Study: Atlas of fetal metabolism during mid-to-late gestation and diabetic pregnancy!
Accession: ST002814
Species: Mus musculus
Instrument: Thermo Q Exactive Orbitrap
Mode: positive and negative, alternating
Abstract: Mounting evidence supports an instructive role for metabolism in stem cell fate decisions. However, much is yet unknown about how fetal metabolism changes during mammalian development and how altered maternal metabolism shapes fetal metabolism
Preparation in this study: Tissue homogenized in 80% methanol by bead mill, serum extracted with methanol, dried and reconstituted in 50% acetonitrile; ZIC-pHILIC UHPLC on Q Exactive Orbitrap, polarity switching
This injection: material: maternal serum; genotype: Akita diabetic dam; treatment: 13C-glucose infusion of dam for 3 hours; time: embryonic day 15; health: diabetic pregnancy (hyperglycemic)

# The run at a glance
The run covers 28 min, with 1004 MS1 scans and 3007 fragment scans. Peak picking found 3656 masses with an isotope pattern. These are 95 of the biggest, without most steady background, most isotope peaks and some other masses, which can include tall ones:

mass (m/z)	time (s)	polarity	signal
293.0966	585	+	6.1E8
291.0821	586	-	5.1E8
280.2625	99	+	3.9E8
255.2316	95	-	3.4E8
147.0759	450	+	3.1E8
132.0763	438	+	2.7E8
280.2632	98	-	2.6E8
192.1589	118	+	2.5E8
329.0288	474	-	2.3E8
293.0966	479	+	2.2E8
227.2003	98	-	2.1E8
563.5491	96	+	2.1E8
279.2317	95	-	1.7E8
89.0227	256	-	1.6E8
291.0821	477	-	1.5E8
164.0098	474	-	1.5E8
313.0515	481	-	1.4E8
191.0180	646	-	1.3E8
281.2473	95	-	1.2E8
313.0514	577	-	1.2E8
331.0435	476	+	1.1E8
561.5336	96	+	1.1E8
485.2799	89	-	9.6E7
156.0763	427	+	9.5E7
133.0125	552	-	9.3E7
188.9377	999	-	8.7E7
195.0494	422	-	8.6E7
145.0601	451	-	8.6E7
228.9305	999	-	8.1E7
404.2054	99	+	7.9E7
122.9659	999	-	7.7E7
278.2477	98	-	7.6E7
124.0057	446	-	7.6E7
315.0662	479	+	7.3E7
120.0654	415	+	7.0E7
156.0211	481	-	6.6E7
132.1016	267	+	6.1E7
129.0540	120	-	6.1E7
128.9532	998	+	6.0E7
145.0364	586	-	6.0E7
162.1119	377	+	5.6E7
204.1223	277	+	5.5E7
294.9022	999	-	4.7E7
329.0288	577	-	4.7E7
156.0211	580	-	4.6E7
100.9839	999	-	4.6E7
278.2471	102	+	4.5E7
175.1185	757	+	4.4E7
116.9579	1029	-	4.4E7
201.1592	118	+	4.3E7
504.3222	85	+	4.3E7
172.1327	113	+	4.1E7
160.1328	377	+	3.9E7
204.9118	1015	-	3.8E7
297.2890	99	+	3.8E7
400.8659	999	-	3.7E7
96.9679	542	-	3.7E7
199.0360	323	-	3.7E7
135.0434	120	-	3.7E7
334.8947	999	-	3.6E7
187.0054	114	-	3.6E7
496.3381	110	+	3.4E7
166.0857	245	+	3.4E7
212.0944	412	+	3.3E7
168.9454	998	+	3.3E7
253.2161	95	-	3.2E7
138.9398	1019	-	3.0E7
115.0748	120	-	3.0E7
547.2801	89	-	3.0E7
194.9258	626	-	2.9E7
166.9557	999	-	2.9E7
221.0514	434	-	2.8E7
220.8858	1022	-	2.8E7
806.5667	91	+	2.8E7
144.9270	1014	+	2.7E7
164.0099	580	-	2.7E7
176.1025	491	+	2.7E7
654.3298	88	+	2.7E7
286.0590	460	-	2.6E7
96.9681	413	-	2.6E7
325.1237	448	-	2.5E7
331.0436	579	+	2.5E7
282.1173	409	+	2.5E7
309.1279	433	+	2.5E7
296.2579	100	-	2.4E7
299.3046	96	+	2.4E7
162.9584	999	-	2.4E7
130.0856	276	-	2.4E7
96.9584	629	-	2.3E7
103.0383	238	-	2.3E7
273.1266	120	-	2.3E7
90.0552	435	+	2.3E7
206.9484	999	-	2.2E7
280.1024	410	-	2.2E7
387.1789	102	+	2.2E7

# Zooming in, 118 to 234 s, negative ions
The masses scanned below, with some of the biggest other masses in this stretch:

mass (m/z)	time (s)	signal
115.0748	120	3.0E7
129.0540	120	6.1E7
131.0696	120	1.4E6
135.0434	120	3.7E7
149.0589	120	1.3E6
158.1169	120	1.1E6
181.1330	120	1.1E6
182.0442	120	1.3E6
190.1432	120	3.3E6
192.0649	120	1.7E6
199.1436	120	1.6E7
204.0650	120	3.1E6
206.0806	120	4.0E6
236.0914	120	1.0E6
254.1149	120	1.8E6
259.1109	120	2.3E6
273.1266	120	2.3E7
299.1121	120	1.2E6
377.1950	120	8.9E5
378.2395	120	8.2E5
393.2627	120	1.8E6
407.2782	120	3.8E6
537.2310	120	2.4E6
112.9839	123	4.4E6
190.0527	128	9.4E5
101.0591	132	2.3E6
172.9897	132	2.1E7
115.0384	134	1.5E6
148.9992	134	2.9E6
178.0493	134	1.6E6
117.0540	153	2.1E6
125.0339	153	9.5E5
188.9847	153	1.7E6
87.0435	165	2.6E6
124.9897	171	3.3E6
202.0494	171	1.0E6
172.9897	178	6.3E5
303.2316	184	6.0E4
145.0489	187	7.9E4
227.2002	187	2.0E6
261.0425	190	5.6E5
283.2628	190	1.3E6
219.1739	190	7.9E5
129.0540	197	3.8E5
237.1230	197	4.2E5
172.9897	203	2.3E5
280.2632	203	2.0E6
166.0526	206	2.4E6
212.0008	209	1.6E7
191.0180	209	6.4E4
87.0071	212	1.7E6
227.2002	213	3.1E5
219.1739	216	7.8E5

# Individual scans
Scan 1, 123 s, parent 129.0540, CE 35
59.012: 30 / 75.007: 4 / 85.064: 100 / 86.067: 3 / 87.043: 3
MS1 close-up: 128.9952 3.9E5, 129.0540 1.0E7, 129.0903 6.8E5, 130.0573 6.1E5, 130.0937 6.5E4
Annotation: C6H9O3-; most likely C6H10O3 as [M-H]-. No structure assigned.

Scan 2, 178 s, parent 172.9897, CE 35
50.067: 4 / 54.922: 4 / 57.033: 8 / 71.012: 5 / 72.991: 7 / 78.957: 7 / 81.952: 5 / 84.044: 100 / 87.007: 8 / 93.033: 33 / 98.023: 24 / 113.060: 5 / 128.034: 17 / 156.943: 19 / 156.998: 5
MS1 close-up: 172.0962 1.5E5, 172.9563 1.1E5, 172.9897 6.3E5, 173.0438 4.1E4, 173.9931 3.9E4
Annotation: Composition C6H5O4S-; not identified further. This scan alone may not settle the call. Much of the strong signal is not assigned to this ion.

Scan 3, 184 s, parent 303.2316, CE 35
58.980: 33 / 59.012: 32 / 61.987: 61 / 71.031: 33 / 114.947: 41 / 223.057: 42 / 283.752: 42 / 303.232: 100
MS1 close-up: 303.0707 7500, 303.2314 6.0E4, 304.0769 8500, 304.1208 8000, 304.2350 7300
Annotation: Composition C20H31O2-; not identified further. This scan alone may not settle the call. Much of the strong signal is not assigned to this ion.

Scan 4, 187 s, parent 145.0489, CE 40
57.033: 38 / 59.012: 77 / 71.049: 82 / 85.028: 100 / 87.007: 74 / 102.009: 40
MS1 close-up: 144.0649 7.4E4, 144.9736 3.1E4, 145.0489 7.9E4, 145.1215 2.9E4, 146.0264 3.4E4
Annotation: Composition C6H9O4-; not identified further. This scan alone may not settle the call. Much of the strong signal is not assigned to this ion. The spectrum may be mixed.

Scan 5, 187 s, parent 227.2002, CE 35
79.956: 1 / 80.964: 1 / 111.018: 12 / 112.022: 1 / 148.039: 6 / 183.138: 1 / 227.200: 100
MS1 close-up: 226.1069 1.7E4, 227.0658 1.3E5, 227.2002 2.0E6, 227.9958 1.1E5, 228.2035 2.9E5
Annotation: Ion formula probably C14H27O2-. This scan alone may not settle the call.

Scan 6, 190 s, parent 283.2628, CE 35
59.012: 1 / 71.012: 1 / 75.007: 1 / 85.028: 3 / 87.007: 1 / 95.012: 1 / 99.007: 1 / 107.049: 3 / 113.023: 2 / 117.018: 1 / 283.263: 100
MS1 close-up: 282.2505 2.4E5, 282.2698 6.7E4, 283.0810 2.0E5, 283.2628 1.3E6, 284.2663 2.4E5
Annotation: Ion formula probably C18H35O2-.

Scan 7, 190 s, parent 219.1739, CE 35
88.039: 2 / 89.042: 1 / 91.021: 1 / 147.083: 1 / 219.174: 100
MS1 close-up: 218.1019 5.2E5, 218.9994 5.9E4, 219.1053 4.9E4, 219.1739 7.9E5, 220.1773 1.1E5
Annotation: Ion formula probably C15H23O-. The call may need more than this one scan.

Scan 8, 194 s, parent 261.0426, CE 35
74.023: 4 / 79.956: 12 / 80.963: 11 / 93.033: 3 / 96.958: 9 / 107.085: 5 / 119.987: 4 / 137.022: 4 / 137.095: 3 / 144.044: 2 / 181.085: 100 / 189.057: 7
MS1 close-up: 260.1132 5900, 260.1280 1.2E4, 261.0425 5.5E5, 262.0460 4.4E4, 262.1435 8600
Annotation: Ion formula probably C10H13O6S-.

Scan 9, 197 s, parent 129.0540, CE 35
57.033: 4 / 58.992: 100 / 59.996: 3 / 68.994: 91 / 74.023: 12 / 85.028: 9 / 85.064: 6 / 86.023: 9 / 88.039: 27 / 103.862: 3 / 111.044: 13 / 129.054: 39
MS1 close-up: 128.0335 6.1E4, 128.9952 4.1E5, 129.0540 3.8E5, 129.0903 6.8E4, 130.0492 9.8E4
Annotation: C6H9O3-; most likely C6H10O3 as [M-H]-. No structure assigned. Much of the strong signal is not assigned to this ion. The spectrum may be mixed.

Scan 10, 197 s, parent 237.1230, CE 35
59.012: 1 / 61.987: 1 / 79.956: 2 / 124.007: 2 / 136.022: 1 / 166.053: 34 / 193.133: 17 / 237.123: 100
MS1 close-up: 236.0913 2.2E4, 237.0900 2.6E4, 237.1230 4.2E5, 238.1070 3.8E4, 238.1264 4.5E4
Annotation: Ion formula probably C12H17N2O3-. This scan alone may not settle the call.

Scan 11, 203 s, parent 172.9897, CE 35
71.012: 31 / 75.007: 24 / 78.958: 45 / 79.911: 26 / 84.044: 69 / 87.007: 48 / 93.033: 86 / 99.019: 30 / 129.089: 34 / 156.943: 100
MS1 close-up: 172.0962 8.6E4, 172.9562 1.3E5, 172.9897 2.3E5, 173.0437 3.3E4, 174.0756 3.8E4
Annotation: Composition C6H5O4S-; not identified further. This scan alone may not settle the call. Much of the strong signal is not assigned to this ion.

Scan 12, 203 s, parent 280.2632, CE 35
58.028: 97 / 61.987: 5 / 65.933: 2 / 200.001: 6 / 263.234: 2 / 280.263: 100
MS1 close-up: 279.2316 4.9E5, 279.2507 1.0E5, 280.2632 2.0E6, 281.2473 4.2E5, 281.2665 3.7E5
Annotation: Composition C18H34NO-; not identified further.

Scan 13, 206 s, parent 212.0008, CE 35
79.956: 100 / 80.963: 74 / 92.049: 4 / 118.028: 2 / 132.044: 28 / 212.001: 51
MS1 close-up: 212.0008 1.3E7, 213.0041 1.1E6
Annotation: Composition C8H6NO4S-; not identified further. This scan alone may not settle the call. Much of the strong signal is not assigned to this ion.

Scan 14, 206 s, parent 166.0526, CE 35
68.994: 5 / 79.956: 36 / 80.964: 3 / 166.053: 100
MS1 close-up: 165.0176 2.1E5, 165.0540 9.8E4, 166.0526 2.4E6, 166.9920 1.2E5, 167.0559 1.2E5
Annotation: Likely inorganic or metal-containing ion. This scan alone may not settle the call.

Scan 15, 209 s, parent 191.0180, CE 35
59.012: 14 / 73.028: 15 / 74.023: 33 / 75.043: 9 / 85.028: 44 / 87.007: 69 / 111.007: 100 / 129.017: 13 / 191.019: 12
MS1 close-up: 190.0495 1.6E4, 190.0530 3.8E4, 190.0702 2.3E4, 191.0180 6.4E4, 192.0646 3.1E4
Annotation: Composition C6H7O7-; not identified further. Much of the strong signal is not assigned to this ion.

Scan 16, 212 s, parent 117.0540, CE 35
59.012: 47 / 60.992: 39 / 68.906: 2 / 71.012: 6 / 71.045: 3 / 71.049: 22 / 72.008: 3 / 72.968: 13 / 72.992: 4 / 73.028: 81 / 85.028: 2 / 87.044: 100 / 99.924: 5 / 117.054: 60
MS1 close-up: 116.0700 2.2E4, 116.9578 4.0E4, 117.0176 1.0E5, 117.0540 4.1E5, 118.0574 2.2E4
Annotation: Losses from the precursor: CH2O to 87.044, CH2O2 to 71.049, C4H8 to 60.992.

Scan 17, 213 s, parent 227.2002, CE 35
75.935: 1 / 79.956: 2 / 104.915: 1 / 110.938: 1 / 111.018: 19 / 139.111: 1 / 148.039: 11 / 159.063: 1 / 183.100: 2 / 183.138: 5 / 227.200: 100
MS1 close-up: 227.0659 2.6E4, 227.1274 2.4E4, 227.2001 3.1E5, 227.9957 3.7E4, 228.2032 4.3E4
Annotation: Ion formula probably C14H27O2-. This scan alone may not settle the call.

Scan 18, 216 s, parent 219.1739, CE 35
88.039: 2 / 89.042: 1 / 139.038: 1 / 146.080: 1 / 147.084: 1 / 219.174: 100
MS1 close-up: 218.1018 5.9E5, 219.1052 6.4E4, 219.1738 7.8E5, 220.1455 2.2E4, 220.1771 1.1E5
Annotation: Ion formula probably C15H23O-. The call may need more than this one scan.

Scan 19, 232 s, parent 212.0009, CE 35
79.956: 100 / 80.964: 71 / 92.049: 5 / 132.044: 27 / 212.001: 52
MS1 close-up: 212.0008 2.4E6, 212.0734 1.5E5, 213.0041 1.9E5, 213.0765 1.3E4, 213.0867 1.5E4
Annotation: Composition C8H6NO4S-; not identified further. This scan alone may not settle the call. Much of the strong signal is not assigned to this ion.

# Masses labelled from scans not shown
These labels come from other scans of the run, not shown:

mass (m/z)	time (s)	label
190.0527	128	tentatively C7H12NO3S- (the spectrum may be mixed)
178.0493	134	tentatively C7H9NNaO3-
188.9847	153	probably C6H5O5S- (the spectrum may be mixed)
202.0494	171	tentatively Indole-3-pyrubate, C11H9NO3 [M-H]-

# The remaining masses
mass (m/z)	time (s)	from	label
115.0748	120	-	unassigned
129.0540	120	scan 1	probably C6H10O3 [M-H]-
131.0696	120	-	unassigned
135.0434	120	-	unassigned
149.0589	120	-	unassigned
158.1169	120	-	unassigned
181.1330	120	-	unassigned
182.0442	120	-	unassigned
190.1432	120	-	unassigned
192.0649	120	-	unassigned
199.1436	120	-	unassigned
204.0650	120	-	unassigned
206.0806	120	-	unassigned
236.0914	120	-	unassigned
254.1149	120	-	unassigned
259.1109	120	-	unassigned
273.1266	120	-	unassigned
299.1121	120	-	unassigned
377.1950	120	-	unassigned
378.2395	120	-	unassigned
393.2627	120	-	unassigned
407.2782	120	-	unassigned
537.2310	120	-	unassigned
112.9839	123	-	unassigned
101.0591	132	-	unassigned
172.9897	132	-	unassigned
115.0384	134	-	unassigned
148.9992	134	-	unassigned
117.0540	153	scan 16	unassigned
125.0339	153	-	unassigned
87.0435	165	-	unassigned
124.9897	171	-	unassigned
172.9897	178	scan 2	probably C6H5O4S- (the spectrum may be mixed)
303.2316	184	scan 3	probably C20H31O2- (the spectrum may be mixed)
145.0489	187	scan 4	probably C6H9O4- (the spectrum may be mixed)
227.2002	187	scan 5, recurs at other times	tentatively C14H27O2- (perhaps background, or a peak's tail)
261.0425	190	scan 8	tentatively C10H13O6S-
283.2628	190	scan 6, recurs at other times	tentatively C18H35O2- (perhaps background, or a peak's tail)
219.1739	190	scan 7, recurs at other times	tentatively C15H23O- (perhaps background, or a peak's tail)
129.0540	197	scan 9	probably C6H10O3 [M-H]- (the spectrum may be mixed)
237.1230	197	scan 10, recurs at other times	tentatively C12H17N2O3- (perhaps background, or a peak's tail)
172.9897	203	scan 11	probably C6H5O4S- (the spectrum may be mixed)
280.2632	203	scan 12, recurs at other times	probably C18H34NO- (perhaps background, or a peak's tail)
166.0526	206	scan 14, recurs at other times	probably an inorganic or metal-containing ion (perhaps background, or a peak's tail)
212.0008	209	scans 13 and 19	probably C8H6NO4S- (the spectrum may be mixed)
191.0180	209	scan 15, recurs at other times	probably C6H7O7- (the spectrum may be mixed) (perhaps background, or a peak's tail)
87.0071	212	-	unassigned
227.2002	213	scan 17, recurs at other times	tentatively C14H27O2- (perhaps background, or a peak's tail)
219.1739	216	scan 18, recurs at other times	tentatively C15H23O- (perhaps background, or a peak's tail)